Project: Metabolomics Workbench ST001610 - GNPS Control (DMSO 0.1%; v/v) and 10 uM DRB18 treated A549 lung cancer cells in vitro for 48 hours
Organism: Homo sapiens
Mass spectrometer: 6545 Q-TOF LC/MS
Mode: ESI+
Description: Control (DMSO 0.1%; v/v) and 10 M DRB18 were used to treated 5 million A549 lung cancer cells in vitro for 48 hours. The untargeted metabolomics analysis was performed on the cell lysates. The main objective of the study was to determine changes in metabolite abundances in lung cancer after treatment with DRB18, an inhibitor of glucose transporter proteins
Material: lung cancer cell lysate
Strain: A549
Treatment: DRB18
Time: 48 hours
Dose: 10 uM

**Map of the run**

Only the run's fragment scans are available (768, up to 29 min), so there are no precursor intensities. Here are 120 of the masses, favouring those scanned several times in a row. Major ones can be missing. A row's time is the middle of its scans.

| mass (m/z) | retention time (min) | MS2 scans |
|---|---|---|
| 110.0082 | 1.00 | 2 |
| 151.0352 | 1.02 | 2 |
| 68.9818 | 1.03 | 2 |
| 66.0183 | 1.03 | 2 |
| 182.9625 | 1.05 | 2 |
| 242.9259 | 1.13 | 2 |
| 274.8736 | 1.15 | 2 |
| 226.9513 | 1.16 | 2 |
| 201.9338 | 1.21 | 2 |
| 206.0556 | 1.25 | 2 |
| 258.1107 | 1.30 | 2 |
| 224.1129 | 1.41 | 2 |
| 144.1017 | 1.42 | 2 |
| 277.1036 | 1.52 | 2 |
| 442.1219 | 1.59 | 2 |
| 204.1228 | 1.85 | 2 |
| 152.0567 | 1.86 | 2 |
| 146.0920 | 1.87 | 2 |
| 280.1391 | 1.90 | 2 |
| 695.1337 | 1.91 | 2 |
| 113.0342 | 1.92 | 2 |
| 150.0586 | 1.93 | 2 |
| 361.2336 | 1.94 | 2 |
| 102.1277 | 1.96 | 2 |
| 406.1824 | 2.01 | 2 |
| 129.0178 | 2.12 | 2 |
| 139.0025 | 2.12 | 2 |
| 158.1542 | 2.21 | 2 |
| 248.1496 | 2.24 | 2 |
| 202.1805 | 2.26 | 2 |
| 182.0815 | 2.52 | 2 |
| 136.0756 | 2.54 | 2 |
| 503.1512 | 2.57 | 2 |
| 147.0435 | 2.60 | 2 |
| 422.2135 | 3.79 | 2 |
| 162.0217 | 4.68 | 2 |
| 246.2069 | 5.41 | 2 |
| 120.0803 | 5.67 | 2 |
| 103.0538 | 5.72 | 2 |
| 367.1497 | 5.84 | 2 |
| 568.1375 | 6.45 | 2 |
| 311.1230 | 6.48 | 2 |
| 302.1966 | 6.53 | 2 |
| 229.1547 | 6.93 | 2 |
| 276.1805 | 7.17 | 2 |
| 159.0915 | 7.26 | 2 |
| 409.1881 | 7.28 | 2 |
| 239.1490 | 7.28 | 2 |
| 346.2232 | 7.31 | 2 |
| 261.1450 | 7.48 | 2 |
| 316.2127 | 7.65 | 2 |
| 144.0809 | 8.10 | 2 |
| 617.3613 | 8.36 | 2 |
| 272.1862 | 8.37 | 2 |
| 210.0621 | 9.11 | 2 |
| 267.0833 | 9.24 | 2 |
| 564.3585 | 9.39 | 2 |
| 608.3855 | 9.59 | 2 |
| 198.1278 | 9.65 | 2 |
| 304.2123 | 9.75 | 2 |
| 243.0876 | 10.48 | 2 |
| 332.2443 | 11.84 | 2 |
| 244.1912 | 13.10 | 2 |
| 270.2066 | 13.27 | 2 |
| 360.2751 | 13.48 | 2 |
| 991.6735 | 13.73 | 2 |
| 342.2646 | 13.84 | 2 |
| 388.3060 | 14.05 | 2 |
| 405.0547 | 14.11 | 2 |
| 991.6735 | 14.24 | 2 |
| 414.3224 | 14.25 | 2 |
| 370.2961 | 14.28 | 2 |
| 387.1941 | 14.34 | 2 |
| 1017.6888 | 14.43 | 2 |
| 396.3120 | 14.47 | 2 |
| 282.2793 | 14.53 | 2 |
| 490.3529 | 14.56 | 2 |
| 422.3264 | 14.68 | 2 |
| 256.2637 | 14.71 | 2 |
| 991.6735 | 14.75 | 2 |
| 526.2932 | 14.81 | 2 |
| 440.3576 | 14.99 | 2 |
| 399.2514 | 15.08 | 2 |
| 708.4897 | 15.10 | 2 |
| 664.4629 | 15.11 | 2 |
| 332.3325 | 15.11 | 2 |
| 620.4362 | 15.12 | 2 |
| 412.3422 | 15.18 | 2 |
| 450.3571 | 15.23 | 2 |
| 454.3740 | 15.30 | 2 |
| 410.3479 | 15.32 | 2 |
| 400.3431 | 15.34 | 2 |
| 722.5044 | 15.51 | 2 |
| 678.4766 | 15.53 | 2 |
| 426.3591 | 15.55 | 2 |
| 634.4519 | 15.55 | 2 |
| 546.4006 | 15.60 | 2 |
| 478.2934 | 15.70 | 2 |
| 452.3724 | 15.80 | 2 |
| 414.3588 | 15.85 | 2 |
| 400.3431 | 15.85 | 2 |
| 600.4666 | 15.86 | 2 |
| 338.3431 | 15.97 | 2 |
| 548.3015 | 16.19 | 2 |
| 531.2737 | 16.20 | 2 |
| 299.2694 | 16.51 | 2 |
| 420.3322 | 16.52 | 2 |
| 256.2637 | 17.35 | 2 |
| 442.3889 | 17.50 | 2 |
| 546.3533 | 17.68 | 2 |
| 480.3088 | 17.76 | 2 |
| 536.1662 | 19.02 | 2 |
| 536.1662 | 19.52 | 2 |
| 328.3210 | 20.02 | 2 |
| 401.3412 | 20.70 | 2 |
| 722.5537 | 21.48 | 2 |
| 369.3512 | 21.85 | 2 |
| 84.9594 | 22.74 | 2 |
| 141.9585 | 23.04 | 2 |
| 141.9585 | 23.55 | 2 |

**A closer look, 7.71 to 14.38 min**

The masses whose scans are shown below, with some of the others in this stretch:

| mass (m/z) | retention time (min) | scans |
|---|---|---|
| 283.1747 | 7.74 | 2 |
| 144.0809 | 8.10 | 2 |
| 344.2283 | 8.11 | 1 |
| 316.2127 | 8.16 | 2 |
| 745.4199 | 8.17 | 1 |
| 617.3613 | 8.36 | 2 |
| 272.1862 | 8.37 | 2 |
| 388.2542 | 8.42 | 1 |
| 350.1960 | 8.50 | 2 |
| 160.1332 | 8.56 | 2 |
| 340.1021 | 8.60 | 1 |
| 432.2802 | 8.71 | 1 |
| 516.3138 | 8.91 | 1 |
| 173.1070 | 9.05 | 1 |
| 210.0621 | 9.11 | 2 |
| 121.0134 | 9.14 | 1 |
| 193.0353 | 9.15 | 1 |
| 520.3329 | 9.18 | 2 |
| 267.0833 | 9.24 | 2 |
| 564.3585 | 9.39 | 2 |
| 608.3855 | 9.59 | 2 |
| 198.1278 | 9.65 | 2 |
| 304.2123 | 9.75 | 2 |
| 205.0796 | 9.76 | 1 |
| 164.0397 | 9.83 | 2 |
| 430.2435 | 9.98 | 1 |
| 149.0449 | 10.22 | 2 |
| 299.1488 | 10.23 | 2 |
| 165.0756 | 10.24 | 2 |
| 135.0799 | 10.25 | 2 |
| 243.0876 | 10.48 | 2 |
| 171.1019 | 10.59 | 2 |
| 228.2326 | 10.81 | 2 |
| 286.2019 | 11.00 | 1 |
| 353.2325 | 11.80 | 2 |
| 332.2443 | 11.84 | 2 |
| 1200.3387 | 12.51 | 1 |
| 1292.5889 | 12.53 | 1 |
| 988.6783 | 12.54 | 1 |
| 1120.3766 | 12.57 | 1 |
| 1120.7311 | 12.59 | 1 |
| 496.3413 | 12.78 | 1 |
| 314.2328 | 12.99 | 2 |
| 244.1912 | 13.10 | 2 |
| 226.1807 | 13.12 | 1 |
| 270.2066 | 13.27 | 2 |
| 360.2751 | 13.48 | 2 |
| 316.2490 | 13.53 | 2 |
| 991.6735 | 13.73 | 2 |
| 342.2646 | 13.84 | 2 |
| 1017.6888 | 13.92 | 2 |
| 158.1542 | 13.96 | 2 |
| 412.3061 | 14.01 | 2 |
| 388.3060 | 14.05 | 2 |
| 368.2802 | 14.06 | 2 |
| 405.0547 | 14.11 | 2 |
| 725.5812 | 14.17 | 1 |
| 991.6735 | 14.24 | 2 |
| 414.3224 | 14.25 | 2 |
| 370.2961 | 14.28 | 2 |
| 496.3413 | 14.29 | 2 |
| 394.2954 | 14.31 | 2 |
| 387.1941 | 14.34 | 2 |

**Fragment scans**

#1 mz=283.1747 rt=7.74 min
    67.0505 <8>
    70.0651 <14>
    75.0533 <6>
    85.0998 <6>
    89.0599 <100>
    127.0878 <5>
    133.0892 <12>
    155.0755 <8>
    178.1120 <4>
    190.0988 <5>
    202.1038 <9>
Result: Small ions: 89.0599 C4H9O2+, 70.0651 C4H8N+.

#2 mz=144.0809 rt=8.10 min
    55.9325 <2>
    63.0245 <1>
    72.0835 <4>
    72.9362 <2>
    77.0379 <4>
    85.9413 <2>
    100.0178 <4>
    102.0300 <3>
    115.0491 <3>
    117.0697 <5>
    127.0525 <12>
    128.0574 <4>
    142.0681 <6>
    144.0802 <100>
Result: Ion formula C10H10N+; adduct and structure open.

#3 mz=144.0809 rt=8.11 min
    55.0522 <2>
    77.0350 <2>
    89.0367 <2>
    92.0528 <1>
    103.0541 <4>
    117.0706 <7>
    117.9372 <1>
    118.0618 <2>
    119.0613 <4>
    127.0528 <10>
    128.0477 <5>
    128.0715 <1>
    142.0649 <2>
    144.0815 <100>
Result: Ion formula C10H10N+; adduct and structure open.

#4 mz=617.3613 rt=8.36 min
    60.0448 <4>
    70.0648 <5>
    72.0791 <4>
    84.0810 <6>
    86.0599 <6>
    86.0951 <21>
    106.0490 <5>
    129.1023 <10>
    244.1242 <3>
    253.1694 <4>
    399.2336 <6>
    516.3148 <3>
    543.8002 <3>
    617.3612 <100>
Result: Small ions: 129.1023 C6H13N2O+, 106.0490 C3H8NO3+, 86.0599 C4H8NO+, 84.0810 C5H10N+, 70.0648 C4H8N+, 60.0448 C2H6NO+.

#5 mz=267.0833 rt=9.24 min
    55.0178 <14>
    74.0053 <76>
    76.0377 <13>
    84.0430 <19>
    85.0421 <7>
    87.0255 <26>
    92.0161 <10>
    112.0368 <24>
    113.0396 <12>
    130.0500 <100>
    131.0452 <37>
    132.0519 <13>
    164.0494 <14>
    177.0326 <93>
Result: Small ions: 130.0500 C5H8NO3+, 55.0178 C3H3O+. Candidate ion formulas, none certain: C9H19N2O3S2+ 0.40.

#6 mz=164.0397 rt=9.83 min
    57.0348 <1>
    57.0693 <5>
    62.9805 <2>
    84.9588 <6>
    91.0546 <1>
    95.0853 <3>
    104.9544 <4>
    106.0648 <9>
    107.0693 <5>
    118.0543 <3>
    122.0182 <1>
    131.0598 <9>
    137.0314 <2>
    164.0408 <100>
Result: Small ions: 131.0598 C8H7N2+, 91.0546 C7H7+.

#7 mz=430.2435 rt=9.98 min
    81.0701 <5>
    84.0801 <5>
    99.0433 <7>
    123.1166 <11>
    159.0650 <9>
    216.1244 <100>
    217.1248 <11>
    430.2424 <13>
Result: Small ions: 123.1166 C9H15+, 81.0701 C6H9+.

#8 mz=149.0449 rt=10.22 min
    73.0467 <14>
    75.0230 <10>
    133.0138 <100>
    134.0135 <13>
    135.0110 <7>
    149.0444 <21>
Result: Candidate ion formulas, none certain: C6H13S2+ 0.32.

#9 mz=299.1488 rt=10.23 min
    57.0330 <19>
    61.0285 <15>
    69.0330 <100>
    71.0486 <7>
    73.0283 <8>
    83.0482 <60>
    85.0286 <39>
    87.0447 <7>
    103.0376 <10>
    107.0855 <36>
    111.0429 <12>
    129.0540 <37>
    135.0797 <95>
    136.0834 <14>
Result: Likely formula C15H22O6 ([M+H]+, ion C15H23O6+).
Peak formulas, by exact mass: 57.0330 = C3H5O+; 61.0285 = C2H5O2+; 69.0330 = C4H5O+; 71.0486 = C4H7O+; 73.0283 = C3H5O2+; 83.0482 = C5H7O+; 85.0286 = C4H5O2+; 87.0447 = C4H7O2+; 107.0855 = C8H11+; 111.0429 = C6H7O2+; 129.0540 = C6H9O3+; 135.0797 = C9H11O+
Chance of each structure for C15H22O6 [M+H]+: Cc1ccc(C2OCC(O)C(C(O)C(O)CO)O2)cc1C: 0.14; Cc1ccc(C2OC(CO)C(O)C(C(O)CO)O2)cc1C: 0.11; Cc1ccc(C2OCC(O)C(C(O)C(O)CO)O2)c(C)c1: 0.05; something else: 0.70

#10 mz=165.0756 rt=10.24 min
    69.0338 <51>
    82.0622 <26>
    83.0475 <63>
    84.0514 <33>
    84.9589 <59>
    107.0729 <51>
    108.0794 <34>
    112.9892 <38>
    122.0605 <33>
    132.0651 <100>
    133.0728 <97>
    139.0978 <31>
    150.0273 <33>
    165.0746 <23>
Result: Best ion formula, uncertain: C6H13O5+. This scan alone may not settle the call.

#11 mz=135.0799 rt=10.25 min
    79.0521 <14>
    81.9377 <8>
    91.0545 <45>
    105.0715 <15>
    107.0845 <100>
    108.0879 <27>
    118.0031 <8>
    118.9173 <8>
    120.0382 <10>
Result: Likely formula C9H10O ([M+H]+, ion C9H11O+). Class: Benzene and substituted derivatives. This scan alone may not settle the call.
Peak formulas, by exact mass: 91.0545 = C7H7+ (loss of C2H4O); 107.0845 = C8H11+ (loss of CO)
Chance of each structure for C9H10O [M+H]+: 3,4-Dimethylbenzaldehyde, Cc1ccc(C=O)cc1C: 0.09; 2,4-Dimethylbenzaldehyde, Cc1ccc(C=O)c(C)c1: 0.09; something else: 0.82

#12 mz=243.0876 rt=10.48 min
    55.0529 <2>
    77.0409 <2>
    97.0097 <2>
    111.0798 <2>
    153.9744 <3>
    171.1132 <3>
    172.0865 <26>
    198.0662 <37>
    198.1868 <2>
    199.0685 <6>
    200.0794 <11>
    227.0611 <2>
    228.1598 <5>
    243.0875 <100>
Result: Tentatively lumichrome, Cc1cc2nc3[nH]c(=O)[nH]c(=O)c3nc2cc1C (C12H10N4O2, [M+H]+). This scan alone may not settle the call.
Peak formulas, by exact mass: 172.0865 = C10H10N3+ (loss of C2HNO2); 198.0662 = C11H8N3O+ (loss of CH3NO); 243.0875 = precursor
Chance of each structure for C12H10N4O2 [M+H]+: lumichrome, Cc1cc2nc3[nH]c(=O)[nH]c(=O)c3nc2cc1C: 0.52; 6,7-dimethyl-1H-benzo[g]pteridine-2,4-dione, Cc1ccc2nc3[nH]c(=O)[nH]c(=O)c3nc2c1C: 0.04; Cc1ccc(-c2cnn3c(=O)[nH]c(=O)[nH]c23)cc1: 0.03; something else: 0.41

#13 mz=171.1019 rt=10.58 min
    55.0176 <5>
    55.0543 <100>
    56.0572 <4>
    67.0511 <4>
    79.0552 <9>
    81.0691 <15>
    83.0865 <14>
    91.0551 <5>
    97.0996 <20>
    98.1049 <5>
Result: [M+H-H2O]+ of Azelaic acid (C9H16O4); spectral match. O=C(O)CCCCCCCC(=O)O. (Fatty Acyls).
Peak formulas, by exact mass: 55.0176 = C3H3O+; 55.0543 = C4H7+; 81.0691 = C6H9+ (loss of C3H6O3)

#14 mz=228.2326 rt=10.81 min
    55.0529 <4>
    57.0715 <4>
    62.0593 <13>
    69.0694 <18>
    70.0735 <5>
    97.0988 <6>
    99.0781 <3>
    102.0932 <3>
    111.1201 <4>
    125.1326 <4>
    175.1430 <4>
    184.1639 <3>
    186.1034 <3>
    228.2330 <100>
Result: Best ion formula, uncertain: C14H30NO+. This spectrum alone may not be enough to confirm it.

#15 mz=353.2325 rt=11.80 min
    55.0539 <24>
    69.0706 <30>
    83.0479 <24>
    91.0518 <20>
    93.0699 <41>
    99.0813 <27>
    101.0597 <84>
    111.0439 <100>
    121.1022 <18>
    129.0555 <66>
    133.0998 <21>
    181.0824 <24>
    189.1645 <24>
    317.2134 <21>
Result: Ion formula C20H33O5+; adduct and structure open. This scan alone may not settle the call.

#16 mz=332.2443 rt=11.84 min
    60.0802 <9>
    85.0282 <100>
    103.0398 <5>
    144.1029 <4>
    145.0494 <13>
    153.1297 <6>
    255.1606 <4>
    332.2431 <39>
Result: Level 3: CAR 10:0;O | C17H33NO5 | [M+H]+.
Peak formulas, by exact mass: 60.0802 = C3H10N+; 85.0282 = C4H5O2+; 145.0494 = C6H9O4+; 332.2431 = precursor

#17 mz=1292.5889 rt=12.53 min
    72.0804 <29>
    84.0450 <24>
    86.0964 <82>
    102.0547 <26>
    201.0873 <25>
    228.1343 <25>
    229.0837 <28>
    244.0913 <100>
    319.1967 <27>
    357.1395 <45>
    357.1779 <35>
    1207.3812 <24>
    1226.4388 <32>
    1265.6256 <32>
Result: Small ions: 102.0547 C4H8NO2+, 86.0964 C5H12N+, 84.0450 C4H6NO+, 72.0804 C4H10N+.

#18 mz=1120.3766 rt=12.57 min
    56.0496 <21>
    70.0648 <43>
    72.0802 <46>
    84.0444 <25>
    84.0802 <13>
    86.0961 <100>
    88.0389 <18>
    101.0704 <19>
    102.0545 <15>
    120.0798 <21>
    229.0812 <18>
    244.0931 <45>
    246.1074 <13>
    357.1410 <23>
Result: Small ions: 120.0798 C8H10N+, 102.0545 C4H8NO2+, 101.0704 C4H9N2O+, 88.0389 C3H6NO2+, 86.0961 C5H12N+, 84.0802 C5H10N+, 84.0444 C4H6NO+, 72.0802 C4H10N+, 70.0648 C4H8N+, 56.0496 C3H6N+.

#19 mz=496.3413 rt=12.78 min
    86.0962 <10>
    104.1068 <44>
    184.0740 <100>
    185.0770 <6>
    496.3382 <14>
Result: lysophosphatidylcholine; LPC 16:0; C24H50NO7P; [M+H]+.
Peak formulas, by exact mass: 86.0962 = C5H12N+; 104.1068 = C5H14NO+; 496.3382 = precursor

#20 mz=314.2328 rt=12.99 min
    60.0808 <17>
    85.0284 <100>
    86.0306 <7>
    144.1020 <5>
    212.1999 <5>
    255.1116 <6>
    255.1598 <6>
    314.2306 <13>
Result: Lipid: CAR 10:1 (C17H31NO4, [M+H]+).
Peak formulas, by exact mass: 60.0808 = C3H10N+; 85.0284 = C4H5O2+; 144.1020 = C7H14NO2+; 212.1999 = C13H26NO+; 255.1598 = C14H23O4+ (loss of C3H9N); 314.2306 = precursor

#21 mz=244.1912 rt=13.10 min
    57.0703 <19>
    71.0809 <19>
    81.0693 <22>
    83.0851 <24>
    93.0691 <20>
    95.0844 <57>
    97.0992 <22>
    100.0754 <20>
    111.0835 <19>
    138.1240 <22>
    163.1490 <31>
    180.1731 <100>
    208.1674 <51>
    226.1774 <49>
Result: Ion formula C13H26NO3+; adduct and structure open. This scan alone may not settle the call.

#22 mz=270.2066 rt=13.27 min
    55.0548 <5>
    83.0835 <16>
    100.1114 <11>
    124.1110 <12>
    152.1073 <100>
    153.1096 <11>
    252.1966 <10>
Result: Candidate ion formulas, none certain: C15H28NO3+ 0.95. If right, neutral C15H27NO3, [M+H]+. If C15H28NO3+: fragments: 252.1966 C15H26NO2+, 152.1073 C9H14NO+, 124.1110 C8H14N+, 100.1114 C6H14N+, 55.0548 C4H7+.

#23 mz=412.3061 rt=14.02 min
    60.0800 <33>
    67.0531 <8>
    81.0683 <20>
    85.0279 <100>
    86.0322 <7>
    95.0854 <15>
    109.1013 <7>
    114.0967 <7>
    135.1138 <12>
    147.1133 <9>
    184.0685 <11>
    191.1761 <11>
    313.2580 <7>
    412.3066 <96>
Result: CAR 16:2;O, C23H41NO5, [M+H]+; acylcarnitine by its class-specific fragments.
Peak formulas, by exact mass: 60.0800 = C3H10N+; 85.0279 = C4H5O2+; 95.0854 = C7H11+; 109.1013 = C8H13+; 412.3066 = precursor

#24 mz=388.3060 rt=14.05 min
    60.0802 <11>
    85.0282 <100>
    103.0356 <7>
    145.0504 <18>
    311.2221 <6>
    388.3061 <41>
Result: acylcarnitine; CAR 14:0;O; C21H41NO5; [M+H]+.
Peak formulas, by exact mass: 60.0802 = C3H10N+; 85.0282 = C4H5O2+; 311.2221 = C18H31O4+; 388.3061 = precursor

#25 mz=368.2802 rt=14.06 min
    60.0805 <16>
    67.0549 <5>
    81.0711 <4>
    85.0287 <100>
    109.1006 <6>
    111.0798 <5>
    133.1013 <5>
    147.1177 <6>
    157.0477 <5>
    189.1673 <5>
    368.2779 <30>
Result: Ion formula C21H38NO4+; adduct and structure open.
Peak formulas, by exact mass: 60.0805 = C3H10N+; 67.0549 = C5H7+; 85.0287 = C4H5O2+; 109.1006 = C8H13+; 111.0798 = C7H11O+; 133.1013 = C10H13+; 368.2779 = precursor

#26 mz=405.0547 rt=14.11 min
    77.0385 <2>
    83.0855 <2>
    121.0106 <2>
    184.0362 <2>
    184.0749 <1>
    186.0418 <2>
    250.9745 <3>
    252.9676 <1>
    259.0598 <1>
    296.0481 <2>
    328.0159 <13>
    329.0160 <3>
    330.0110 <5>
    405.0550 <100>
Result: Small ions: 83.0855 C6H11+, 77.0385 C6H5+.

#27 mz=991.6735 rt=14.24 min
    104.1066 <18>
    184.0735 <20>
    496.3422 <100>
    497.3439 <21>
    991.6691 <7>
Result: Ion formula C48H101N2O14P2+; adduct and structure open. Class: Glycerophospholipids.
Peak formulas, by exact mass: 104.1066 = C5H14NO+; 184.0735 = C5H15NO4P+; 496.3422 = C31H46NO4+; 991.6691 = precursor

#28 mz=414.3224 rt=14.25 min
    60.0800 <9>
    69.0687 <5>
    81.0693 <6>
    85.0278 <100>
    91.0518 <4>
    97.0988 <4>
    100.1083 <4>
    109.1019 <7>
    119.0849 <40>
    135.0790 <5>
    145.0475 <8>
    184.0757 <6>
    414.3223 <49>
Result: Level 3: CAR 16:1;O | C23H43NO5 | [M+H]+.
Peak formulas, by exact mass: 60.0800 = C3H10N+; 81.0693 = C6H9+; 85.0278 = C4H5O2+; 109.1019 = C8H13+; 119.0849 = C9H11+; 414.3223 = precursor

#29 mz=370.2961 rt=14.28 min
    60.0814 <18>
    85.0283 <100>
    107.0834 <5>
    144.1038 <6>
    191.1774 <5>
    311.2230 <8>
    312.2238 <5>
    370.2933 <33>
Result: Fragments are those of a acylcarnitine. Mass fits CAR 14:1, C21H39NO4, as [M+H]+. The chain is known only by its carbons and double bonds.
Peak formulas, by exact mass: 60.0814 = C3H10N+; 85.0283 = C4H5O2+; 370.2933 = precursor

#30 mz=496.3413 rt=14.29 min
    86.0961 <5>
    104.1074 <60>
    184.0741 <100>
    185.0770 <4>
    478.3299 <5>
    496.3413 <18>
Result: LPC 16:0, C24H50NO7P, [M+H]+; lysophosphatidylcholine by its class-specific fragments.
Peak formulas, by exact mass: 86.0961 = C5H12N+; 104.1074 = C5H14NO+; 478.3299 = C24H49NO6P+ (loss of H2O); 496.3413 = precursor

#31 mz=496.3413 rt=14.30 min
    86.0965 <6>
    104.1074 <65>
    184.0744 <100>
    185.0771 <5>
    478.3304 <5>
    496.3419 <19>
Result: LPC 16:0, C24H50NO7P, [M+H]+; lysophosphatidylcholine by its class-specific fragments.
Peak formulas, by exact mass: 86.0965 = C5H12N+; 104.1074 = C5H14NO+; 478.3304 = C24H49NO6P+ (loss of H2O); 496.3419 = precursor

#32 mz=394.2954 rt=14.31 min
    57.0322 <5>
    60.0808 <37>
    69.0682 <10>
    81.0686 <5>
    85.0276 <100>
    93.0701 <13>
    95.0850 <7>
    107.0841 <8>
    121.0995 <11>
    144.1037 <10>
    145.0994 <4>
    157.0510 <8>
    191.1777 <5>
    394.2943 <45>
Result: Ion formula C23H40NO4+; adduct and structure open. Class: Fatty Acyls.
Peak formulas, by exact mass: 60.0808 = C3H10N+; 85.0276 = C4H5O2+; 93.0701 = C7H9+; 95.0850 = C7H11+; 394.2943 = precursor

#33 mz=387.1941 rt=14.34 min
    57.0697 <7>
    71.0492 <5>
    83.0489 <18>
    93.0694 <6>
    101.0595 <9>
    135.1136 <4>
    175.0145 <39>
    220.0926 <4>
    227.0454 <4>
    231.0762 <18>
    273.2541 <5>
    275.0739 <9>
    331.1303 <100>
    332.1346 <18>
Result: Precursor loses C4H8 to 331.1303. Small ions: 101.0595 C5H9O2+, 93.0694 C7H9+, 71.0492 C4H7O+, 57.0697 C4H9+.

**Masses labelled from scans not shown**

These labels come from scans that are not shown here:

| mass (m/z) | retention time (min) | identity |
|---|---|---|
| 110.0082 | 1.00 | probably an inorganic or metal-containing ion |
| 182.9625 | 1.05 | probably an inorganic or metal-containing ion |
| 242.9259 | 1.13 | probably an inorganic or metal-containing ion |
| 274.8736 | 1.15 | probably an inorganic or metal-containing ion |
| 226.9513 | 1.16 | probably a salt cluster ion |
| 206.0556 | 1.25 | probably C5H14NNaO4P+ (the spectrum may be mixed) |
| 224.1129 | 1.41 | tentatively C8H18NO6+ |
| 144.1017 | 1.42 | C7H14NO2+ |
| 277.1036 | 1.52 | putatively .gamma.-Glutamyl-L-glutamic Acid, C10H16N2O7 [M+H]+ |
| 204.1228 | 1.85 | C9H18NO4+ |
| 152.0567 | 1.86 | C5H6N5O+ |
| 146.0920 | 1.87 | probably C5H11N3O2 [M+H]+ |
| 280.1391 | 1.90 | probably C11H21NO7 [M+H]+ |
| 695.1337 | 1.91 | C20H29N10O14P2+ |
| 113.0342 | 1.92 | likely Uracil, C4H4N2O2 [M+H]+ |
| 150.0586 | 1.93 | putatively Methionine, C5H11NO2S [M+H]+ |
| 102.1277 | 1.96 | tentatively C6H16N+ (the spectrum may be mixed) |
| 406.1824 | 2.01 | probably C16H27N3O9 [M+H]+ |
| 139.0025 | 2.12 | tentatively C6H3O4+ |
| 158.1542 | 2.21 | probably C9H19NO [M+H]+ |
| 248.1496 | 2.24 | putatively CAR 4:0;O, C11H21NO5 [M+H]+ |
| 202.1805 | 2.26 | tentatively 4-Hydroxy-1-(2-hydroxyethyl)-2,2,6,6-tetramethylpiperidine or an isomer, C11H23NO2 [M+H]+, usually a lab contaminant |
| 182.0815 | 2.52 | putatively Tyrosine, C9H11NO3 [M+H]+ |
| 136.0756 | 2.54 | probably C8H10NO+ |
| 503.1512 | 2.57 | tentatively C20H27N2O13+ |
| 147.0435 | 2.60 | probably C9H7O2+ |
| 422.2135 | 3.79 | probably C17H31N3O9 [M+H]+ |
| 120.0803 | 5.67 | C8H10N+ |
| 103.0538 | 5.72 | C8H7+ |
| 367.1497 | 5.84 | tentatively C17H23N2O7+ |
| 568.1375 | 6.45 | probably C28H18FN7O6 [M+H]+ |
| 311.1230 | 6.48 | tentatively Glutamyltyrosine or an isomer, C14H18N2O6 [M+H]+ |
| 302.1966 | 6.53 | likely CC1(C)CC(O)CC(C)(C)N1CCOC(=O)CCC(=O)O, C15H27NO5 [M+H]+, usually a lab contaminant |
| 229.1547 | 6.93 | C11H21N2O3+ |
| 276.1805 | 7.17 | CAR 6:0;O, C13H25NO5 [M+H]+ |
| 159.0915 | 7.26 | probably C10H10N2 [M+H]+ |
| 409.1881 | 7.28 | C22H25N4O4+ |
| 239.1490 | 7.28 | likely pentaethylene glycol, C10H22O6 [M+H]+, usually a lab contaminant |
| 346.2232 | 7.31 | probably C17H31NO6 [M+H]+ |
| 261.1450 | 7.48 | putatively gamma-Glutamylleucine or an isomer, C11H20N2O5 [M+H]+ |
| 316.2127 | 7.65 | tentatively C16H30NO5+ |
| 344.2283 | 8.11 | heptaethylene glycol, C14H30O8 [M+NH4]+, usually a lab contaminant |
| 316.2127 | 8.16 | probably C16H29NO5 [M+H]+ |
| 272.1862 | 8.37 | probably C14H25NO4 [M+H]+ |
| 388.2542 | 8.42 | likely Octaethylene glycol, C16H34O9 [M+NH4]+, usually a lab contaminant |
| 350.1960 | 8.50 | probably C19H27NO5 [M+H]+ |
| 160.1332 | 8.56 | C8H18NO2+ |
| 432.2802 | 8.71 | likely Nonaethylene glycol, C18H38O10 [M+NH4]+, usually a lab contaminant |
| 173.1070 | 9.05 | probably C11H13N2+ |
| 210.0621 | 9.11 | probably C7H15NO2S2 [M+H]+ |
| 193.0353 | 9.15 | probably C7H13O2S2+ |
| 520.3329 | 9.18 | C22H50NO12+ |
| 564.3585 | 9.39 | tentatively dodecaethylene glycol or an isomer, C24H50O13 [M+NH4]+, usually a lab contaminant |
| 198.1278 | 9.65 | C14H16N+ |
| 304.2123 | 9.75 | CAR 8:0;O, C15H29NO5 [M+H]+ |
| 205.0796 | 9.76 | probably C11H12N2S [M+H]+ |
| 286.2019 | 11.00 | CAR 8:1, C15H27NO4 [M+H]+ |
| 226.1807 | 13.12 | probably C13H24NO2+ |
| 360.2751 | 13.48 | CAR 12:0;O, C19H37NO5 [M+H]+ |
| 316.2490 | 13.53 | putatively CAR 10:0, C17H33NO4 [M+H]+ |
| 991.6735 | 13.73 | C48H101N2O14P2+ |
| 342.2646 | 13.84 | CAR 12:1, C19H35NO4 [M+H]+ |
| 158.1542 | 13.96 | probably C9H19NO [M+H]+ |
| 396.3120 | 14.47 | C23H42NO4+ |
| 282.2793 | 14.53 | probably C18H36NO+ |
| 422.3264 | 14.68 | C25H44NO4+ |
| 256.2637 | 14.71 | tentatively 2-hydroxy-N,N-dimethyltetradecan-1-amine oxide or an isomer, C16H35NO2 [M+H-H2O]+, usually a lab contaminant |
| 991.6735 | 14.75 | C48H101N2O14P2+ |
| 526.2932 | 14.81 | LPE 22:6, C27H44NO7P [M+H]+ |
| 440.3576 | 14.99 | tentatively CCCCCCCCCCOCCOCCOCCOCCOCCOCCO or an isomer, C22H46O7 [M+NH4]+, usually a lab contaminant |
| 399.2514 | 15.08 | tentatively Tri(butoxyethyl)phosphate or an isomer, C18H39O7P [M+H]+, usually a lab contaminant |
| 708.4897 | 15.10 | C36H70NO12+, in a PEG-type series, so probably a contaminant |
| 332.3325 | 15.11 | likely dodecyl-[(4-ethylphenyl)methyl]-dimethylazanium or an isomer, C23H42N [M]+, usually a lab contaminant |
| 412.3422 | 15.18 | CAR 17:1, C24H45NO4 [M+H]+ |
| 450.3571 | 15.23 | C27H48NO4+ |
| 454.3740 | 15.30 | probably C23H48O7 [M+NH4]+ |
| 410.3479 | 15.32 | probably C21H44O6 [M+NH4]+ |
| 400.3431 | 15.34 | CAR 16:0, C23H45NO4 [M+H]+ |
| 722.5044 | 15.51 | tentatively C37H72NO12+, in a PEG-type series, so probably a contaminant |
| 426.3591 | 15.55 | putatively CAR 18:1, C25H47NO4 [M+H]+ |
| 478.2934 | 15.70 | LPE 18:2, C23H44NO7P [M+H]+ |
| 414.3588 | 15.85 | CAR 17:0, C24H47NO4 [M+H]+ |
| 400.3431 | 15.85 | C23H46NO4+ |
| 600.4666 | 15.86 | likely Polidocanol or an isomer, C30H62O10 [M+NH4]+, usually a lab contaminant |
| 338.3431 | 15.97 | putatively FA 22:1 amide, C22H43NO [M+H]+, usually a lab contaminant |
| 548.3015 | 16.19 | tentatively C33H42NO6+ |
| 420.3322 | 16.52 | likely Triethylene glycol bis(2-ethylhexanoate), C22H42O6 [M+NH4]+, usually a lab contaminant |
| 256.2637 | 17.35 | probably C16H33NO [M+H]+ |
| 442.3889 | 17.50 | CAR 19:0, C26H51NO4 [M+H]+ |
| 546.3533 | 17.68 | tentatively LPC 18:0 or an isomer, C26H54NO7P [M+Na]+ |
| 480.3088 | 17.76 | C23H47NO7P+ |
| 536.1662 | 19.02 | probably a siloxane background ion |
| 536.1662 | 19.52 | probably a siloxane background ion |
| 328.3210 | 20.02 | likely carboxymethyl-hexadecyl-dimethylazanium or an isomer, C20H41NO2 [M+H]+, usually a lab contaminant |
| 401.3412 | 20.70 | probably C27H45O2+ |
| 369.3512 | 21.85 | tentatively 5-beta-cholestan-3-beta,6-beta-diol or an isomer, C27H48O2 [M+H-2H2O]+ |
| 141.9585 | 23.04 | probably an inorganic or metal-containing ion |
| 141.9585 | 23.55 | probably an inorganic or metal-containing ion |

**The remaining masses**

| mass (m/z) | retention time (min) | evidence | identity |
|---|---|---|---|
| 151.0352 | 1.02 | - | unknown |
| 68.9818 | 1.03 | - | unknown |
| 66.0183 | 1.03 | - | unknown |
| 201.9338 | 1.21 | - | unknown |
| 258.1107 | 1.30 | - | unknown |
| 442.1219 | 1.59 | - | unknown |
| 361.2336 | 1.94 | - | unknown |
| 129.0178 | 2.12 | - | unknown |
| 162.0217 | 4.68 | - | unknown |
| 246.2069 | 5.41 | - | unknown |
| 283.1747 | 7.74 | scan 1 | unknown |
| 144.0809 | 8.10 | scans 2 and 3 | probably C10H10N+ |
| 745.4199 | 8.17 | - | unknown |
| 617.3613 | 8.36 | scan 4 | unknown |
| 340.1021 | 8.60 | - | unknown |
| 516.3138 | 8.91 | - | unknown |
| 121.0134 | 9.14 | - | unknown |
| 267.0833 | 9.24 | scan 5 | unknown |
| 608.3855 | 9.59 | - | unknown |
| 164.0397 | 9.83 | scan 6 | unknown |
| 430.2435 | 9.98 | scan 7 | unknown |
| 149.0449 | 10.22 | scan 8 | unknown |
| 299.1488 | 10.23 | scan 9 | probably C15H22O6 [M+H]+ |
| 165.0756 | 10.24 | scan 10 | tentatively C6H13O5+ |
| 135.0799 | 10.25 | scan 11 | probably C9H10O [M+H]+ |
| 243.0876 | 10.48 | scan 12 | tentatively lumichrome, C12H10N4O2 [M+H]+ |
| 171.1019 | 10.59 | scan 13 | putatively Azelaic acid, C9H16O4 [M+H-H2O]+ |
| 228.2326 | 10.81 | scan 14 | tentatively C14H30NO+ |
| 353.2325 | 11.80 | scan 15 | probably C20H33O5+ |
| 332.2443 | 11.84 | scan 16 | CAR 10:0;O, C17H33NO5 [M+H]+ |
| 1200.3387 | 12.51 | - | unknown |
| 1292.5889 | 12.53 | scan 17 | unknown |
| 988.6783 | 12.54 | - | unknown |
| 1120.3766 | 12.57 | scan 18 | unknown |
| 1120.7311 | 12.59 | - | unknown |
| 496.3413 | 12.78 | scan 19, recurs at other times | LPC 16:0, C24H50NO7P [M+H]+ (perhaps background, or a peak's tail) |
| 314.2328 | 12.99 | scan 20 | CAR 10:1, C17H31NO4 [M+H]+ |
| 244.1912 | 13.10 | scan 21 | probably C13H26NO3+ |
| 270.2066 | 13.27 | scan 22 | unknown |
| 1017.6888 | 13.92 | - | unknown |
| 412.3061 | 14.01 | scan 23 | CAR 16:2;O, C23H41NO5 [M+H]+ |
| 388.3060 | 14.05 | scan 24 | CAR 14:0;O, C21H41NO5 [M+H]+ |
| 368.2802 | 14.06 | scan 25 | C21H38NO4+ |
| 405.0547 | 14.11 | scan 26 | unknown |
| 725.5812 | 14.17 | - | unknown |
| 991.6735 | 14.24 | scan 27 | C48H101N2O14P2+ |
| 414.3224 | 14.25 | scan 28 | CAR 16:1;O, C23H43NO5 [M+H]+ |
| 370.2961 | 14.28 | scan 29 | CAR 14:1, C21H39NO4 [M+H]+ |
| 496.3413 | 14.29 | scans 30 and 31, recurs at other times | LPC 16:0, C24H50NO7P [M+H]+ (perhaps background, or a peak's tail) |
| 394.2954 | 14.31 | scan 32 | C23H40NO4+ |
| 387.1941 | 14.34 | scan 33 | unknown |
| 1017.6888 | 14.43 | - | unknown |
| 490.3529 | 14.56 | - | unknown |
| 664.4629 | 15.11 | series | likely a PEG-type polymer or detergent, in a series 44.026 Da apart in neutral mass |
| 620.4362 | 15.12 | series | likely a PEG-type polymer or detergent, in a series 44.026 Da apart in neutral mass |
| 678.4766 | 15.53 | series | likely a PEG-type polymer or detergent, in a series 44.026 Da apart in neutral mass |
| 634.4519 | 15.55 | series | likely a PEG-type polymer or detergent, in a series 44.026 Da apart in neutral mass |
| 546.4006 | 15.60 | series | likely a PEG-type polymer or detergent, in a series 44.026 Da apart in neutral mass |
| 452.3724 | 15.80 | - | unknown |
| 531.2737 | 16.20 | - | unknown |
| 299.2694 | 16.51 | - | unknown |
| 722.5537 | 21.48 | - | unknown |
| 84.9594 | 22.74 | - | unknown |